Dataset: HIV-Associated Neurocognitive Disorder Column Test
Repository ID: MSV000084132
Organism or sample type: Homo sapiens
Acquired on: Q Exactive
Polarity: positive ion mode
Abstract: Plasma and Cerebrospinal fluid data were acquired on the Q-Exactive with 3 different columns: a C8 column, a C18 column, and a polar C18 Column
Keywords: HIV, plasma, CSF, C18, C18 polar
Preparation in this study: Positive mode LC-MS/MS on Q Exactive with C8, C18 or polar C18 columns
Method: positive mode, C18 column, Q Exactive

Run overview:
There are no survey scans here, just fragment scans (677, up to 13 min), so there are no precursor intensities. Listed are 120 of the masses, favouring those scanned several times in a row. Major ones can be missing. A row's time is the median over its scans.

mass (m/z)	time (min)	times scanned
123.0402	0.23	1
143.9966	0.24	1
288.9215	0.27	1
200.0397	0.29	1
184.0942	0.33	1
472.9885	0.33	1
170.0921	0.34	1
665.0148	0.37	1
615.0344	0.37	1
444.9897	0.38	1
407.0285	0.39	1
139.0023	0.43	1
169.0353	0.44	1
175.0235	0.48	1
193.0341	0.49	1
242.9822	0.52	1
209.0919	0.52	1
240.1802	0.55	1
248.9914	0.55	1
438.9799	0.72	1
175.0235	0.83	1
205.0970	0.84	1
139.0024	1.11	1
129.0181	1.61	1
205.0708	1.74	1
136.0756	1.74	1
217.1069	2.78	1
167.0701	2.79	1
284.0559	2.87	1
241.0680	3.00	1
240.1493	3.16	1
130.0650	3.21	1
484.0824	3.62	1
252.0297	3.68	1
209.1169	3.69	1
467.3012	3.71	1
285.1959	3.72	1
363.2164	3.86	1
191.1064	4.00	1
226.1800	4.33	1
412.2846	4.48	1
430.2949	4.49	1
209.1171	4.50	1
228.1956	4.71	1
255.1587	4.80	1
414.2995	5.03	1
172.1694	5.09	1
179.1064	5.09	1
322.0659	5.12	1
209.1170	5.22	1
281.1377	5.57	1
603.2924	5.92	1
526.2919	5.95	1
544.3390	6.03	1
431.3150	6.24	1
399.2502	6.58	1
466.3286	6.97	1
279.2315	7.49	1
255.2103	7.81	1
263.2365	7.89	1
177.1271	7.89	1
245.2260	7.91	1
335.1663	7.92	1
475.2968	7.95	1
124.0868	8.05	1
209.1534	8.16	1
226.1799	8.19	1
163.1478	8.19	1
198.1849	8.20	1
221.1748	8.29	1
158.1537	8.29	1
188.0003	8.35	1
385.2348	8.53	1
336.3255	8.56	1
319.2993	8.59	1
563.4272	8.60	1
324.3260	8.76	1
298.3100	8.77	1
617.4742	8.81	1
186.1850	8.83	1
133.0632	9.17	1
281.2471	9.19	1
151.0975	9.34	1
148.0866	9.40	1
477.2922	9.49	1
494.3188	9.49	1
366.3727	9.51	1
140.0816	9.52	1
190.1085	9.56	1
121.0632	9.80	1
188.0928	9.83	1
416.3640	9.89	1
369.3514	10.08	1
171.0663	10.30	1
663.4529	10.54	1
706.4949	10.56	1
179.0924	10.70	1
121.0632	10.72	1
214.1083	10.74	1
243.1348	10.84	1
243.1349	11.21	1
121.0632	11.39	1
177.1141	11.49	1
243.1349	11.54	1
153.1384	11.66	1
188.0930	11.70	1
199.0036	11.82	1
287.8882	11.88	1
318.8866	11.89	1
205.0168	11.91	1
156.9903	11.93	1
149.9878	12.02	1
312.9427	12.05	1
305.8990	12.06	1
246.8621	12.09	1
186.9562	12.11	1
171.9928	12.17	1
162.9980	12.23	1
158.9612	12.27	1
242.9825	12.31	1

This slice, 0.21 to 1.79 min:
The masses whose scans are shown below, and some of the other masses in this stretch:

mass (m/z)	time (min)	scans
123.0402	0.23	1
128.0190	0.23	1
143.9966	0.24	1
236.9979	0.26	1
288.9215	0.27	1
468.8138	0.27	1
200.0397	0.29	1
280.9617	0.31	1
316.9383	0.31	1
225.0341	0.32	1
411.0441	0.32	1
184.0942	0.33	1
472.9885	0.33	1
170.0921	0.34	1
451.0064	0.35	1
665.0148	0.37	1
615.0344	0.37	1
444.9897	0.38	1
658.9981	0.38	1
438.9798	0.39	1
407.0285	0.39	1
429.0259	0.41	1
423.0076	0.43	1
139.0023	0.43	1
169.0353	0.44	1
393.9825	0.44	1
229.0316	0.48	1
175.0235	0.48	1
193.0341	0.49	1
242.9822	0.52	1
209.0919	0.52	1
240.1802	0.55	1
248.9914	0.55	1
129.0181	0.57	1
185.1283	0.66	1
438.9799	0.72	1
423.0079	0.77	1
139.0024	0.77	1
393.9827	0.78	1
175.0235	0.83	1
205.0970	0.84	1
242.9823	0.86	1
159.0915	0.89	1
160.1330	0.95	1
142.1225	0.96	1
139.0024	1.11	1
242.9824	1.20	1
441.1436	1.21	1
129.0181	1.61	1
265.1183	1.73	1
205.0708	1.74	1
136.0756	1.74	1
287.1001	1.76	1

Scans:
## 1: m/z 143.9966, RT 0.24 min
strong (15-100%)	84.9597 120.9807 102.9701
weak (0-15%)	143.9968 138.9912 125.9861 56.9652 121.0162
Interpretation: Likely inorganic or metal-containing ion. Estimated probability 0.80.

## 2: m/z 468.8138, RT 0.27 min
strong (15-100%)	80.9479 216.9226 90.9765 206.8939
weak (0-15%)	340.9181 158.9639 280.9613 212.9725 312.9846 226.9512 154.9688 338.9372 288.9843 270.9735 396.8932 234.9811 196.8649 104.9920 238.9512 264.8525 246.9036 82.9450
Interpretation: Likely inorganic or metal-containing ion. Estimated probability 0.80.

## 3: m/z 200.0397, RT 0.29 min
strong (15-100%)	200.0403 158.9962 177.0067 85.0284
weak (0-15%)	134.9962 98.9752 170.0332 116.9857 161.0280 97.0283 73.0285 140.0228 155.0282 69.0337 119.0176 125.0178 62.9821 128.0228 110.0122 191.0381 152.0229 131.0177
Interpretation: Fragments with one fitting formula: 73.0285 C3H5O2+, 69.0337 C4H5O+.

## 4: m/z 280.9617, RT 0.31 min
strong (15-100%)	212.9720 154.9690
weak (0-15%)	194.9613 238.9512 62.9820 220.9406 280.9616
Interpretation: Likely inorganic or metal-containing ion. Estimated probability 0.80.

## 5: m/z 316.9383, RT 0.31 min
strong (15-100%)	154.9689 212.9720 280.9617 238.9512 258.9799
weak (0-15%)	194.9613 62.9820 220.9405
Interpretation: Likely inorganic or metal-containing ion. Estimated probability 0.80.

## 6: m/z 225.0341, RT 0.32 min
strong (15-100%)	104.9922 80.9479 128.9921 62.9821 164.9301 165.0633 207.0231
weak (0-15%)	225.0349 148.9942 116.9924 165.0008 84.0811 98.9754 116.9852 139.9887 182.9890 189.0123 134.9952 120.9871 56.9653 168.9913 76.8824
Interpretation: Precursor loses H2O to 207.0231, C6H10O5 to 62.9821.

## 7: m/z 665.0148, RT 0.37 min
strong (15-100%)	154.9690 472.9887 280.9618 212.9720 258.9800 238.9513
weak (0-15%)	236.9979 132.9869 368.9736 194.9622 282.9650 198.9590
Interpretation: Likely inorganic or metal-containing ion. Estimated probability 0.80.

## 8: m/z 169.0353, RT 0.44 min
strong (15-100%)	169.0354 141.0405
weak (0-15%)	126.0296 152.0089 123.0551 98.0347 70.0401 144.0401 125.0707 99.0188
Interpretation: Uric acid, C5H4N4O3, [M+H]+, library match (level 2). SMILES O=c1[nH]c(=O)c2[nH]c(=O)[nH]c2[nH]1.
Peak assignments:
- 169.0354 precursor
- 141.0405 C4H5N4O2+ (loss of CO)
- 126.0296 C4H4N3O2+ (loss of HNCO)
- 99.0188 C3H3N2O2+ (loss of C2H2N2O)
- 98.0347 C3H4N3O+ (loss of C2HNO2)

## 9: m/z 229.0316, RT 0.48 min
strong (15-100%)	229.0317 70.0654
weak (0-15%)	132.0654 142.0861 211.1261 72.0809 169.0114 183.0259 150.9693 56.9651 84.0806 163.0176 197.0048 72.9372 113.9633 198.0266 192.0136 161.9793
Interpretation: Not annotated.

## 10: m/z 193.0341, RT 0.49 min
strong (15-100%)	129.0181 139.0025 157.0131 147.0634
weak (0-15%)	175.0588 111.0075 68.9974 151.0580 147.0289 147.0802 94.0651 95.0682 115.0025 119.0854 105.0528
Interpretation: Tentative: Citric acid (C6H8O7, [M+H]+), O=C(O)CC(O)(CC(=O)O)C(=O)O, or a close isomer.
Peak assignments:
- 157.0131 C6H5O5+ (loss of 2 H2O)
- 147.0289 C5H7O5+ (loss of CH2O2)
- 129.0181 C5H5O4+ (loss of CH2O2 + H2O)
- 115.0025 C4H3O4+ (loss of C2H6O3)
- 111.0075 C5H3O3+
- 68.9974 C3HO2+

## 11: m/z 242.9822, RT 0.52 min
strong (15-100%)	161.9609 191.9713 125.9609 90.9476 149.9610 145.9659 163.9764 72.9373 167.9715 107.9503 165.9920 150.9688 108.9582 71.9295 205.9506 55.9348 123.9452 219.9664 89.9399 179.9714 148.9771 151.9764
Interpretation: Likely inorganic or metal-containing ion. Estimated probability 0.80.

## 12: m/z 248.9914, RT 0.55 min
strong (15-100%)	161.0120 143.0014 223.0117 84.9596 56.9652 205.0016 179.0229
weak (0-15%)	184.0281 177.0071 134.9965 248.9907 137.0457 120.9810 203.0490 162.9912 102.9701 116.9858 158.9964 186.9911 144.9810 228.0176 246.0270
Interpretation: Likely calcium adduct ion: CaC6H9O8+. Estimated probability 0.83.

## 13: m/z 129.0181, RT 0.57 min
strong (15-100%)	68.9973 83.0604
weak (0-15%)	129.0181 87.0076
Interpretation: Composition C5H5O4+; not identified further. Estimated probability 0.99.
Peak assignments:
- 129.0181 precursor
- 87.0076 C3H3O3+ (loss of C2H2O)
- 68.9973 C3HO2+ (loss of C2H4O2)
Possible structures for C5H4O4 [M+H]+ (probability):
- 4,5-dihydroxypyran-2-one, O=c1cc(O)c(O)co1 8%
- 2-methylidene-1,3-dioxane-4,6-dione, C=C1OC(=O)CC(=O)O1 4%
- O=C1C=C(O)OC(=O)C1 (in silico) 4%
- 1,4-dioxepine-5,7-dione, O=C1CC(=O)OC=CO1 3%
- not listed 81%

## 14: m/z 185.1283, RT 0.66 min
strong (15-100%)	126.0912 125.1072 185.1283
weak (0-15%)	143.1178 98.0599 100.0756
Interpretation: Composition C9H17N2O2+; not identified further. Estimated probability 1.00.
Peak assignments:
- 185.1283 precursor
- 143.1178 C7H15N2O+ (loss of C2H2O)
- 126.0912 C7H12NO+ (loss of C2H5NO)
- 125.1072 C7H13N2+ (loss of C2H4O2)
- 100.0756 C5H10NO+ (loss of C4H7NO)
- 98.0599 C5H8NO+ (loss of C4H9NO)

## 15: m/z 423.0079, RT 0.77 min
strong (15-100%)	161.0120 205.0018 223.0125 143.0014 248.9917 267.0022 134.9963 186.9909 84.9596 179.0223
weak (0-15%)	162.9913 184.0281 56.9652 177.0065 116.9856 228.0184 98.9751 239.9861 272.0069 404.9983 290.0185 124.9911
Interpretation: Likely metal adduct ion. Estimated probability 0.62.

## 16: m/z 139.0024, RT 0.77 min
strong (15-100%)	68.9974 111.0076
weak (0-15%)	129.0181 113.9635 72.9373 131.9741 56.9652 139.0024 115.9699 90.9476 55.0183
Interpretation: Composition C6H3O4+; not identified further. Possibly formed in the source. Estimated probability 0.98.
Peak assignments:
- 139.0024 precursor
- 111.0076 C5H3O3+ (loss of CO)
- 68.9974 C3HO2+ (loss of C3H2O2)

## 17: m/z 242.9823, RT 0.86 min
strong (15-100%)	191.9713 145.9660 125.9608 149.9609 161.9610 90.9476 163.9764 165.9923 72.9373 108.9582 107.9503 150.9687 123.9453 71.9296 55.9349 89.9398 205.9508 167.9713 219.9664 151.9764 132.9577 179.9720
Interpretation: Likely inorganic or metal-containing ion. Estimated probability 0.80.

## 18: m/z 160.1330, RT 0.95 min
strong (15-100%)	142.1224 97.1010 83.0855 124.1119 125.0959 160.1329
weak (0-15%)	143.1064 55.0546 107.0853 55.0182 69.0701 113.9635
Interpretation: Pregabalin, C8H17NO2, [M+H]+, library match (level 2). SMILES CC(C)CC(CN)CC(=O)O.
Peak assignments:
- 160.1329 precursor
- 143.1064 C8H15O2+ (loss of NH3)
- 142.1224 C8H16NO+ (loss of H2O)
- 125.0959 C8H13O+ (loss of H2O + NH3)
- 124.1119 C8H14N+ (loss of 2 H2O)
- 107.0853 C8H11+ (loss of 2 H2O + NH3)
- 97.1010 C7H13+ (loss of CH5NO2)
- 83.0855 C6H11+ (loss of C2H7NO2)
- 69.0701 C5H9+ (loss of C3H9NO2)
- 55.0546 C4H7+
- 55.0182 C3H3O+

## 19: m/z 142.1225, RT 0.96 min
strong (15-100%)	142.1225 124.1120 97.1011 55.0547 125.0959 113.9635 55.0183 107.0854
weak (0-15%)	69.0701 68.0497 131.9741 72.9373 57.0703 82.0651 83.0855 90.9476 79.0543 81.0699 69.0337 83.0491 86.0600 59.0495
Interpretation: Appears at about the same time as scan 18, and the two masses fit one molecule, C8H17NO2, as [M+H]+ there and [M+H-H2O]+ here. So this ion is probably C8H16NO+.
Peak assignments:
- 142.1225 precursor
- 125.0959 C8H13O+ (loss of NH3)
- 124.1120 C8H14N+ (loss of H2O)
- 107.0854 C8H11+ (loss of H2O + NH3)
- 97.1011 C7H13+ (loss of CH3NO)
- 86.0600 C4H8NO+ (loss of C4H8)
- 83.0855 C6H11+ (loss of C2H5NO)
- 83.0491 C5H7O+ (loss of C3H9N)
- 82.0651 C5H8N+ (loss of C3H8O)
- 81.0699 C6H9+ (loss of C2H7NO)
- 79.0543 C6H7+
- 69.0701 C5H9+ (loss of C3H7NO)
- 69.0337 C4H5O+ (loss of C4H11N)
- 68.0497 C4H6N+ (loss of C4H10O)
- 59.0495 C3H7O+ (loss of C5H9N)
- 57.0703 C4H9+ (loss of C4H7NO)
- 55.0547 C4H7+ (loss of C4H9NO)
- 55.0183 C3H3O+ (loss of C5H13N)

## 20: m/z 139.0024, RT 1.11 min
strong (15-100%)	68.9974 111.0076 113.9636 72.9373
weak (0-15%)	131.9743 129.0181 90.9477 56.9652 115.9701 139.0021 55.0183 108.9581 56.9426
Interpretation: Composition C6H3O4+; not identified further. This scan alone may not settle the call. Estimated probability 0.97.
Peak assignments:
- 139.0021 precursor
- 111.0076 C5H3O3+ (loss of CO)
- 68.9974 C3HO2+ (loss of C3H2O2)
Possible structures for C6H4O5 [M+H-H2O]+ (probability):
- 4-hydroxy-6-oxopyran-3-carboxylic acid, O=C(O)c1coc(=O)cc1O 4%
- 2-hydroxy-6-oxopyran-4-carboxylic acid, O=C(O)c1cc(O)oc(=O)c1 4%
- 4-hydroxy-6-oxopyran-2-carboxylic acid, O=C(O)c1cc(O)cc(=O)o1 3%
- not listed 89%

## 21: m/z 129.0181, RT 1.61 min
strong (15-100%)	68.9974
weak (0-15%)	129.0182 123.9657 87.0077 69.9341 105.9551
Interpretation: Tentative composition C5H5O4+. This spectrum alone may not be enough to confirm it. Estimated probability 0.83.
Peak assignments:
- 129.0182 precursor
- 87.0077 C3H3O3+ (loss of C2H2O)
- 68.9974 C3HO2+ (loss of C2H4O2)
Possible structures for C5H4O4 [M+H]+ (probability):
- 4,5-dihydroxypyran-2-one, O=c1cc(O)c(O)co1 9%
- 2-methylidene-1,3-dioxane-4,6-dione, C=C1OC(=O)CC(=O)O1 3%
- O=C1C=C(O)OC(=O)C1 (in silico) 3%
- not listed 85%

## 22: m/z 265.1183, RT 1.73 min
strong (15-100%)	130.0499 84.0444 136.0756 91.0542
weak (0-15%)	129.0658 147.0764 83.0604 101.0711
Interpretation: C13H16N2O4, seen as [M+H]+. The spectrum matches Phenylacetylglutamine, N=C(O)CCC(N=C(O)Cc1ccccc1)C(=O)O (MSI level 2).
Peak assignments:
- 147.0764 C5H11N2O3+
- 136.0756 C8H10NO+ (piece *N=C(O)Cc1ccccc1)
- 130.0499 C5H8NO3+ (piece *C(CCC(=N)O)C(=O)O)
- 129.0658 C5H9N2O2+
- 101.0711 C4H9N2O+
- 91.0542 C7H7+ benzyl/tropylium
- 84.0444 C4H6NO+
- 83.0604 C4H7N2+

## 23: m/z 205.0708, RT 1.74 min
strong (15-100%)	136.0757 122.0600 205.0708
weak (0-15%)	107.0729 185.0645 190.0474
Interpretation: Fragments with one fitting formula: 136.0757 C8H10NO+, 122.0600 C7H8NO+.

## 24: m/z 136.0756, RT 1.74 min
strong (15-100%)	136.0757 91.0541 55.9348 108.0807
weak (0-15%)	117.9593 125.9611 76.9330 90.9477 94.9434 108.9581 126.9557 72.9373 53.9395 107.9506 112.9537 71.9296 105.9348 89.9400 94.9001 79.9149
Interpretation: Tentative composition C8H10NO+. This spectrum alone may not be enough to confirm it.

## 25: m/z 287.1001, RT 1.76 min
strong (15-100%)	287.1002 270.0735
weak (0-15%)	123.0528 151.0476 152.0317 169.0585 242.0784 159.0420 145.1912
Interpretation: Appears at about the same time as scan 22, and together they fit one molecule, C13H16N2O4, as [M+H]+ there and [M+Na]+ here. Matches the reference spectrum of Phenylacetylglutamine. Formula C13H16N2O4, ion [M+Na]+, structure N=C(O)CCC(N=C(O)Cc1ccccc1)C(=O)O.
Peak assignments:
- 287.1002 precursor
- 270.0735 C13H13NNaO4+ (loss of NH3)
- 169.0585 C5H10N2NaO3+
- 152.0317 C5H7NNaO3+
- 151.0476 C5H8N2NaO2+
- 123.0528 C4H8N2NaO+

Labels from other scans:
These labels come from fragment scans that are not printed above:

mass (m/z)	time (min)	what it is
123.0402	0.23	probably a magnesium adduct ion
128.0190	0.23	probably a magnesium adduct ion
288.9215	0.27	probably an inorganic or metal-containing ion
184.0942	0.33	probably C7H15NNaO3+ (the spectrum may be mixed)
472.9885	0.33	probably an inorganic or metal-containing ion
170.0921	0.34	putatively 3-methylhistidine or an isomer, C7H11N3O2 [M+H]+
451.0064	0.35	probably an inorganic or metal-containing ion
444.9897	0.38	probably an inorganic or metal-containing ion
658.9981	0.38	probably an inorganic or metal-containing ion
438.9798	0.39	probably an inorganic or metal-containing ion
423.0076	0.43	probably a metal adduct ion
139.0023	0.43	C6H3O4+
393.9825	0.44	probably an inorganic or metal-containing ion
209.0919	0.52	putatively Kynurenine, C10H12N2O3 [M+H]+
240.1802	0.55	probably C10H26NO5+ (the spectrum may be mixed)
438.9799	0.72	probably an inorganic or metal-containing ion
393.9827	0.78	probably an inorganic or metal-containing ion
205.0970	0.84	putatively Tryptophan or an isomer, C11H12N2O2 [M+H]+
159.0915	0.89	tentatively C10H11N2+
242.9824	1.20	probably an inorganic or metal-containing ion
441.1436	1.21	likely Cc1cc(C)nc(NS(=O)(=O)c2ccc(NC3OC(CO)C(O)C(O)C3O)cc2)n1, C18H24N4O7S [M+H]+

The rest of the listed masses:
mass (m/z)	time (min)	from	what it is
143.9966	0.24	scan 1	probably an inorganic or metal-containing ion
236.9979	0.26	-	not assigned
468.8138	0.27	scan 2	probably an inorganic or metal-containing ion
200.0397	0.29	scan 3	not assigned
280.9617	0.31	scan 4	probably an inorganic or metal-containing ion
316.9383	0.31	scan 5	probably an inorganic or metal-containing ion
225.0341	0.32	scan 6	not assigned
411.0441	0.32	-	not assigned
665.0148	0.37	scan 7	probably an inorganic or metal-containing ion
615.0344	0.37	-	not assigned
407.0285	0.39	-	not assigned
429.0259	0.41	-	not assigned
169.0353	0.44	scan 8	putatively Uric acid, C5H4N4O3 [M+H]+
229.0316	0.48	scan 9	not assigned
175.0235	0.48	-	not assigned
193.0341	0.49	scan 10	tentatively Citric acid or an isomer, C6H8O7 [M+H]+
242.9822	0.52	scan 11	probably an inorganic or metal-containing ion
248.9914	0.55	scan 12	probably a calcium adduct ion
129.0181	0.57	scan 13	C5H5O4+
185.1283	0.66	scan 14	C9H17N2O2+
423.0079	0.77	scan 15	probably a metal adduct ion
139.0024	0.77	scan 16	probably C6H3O4+
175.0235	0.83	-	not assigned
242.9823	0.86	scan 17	probably an inorganic or metal-containing ion
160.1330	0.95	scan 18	putatively Pregabalin, C8H17NO2 [M+H]+
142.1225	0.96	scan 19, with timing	probably [M+H-H2O]+ of the molecule that gives 160.1330 (putatively Pregabalin)
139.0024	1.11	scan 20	probably C6H3O4+
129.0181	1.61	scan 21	tentatively C5H5O4+
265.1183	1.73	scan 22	putatively Phenylacetylglutamine, C13H16N2O4 [M+H]+
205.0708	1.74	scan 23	not assigned
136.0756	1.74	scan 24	tentatively C8H10NO+
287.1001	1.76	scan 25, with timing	probably [M+Na]+ of the molecule that gives 265.1183 (putatively Phenylacetylglutamine)

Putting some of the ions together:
- At 0.95 min, 2 masses probably come from one molecule, putatively Pregabalin (C8H17NO2): 160.1330 [M+H]+ and 142.1225 [M+H-H2O]+.
- At 1.73 min, 2 masses probably come from one molecule, putatively Phenylacetylglutamine (C13H16N2O4): 265.1183 [M+H]+ and 287.1001 [M+Na]+.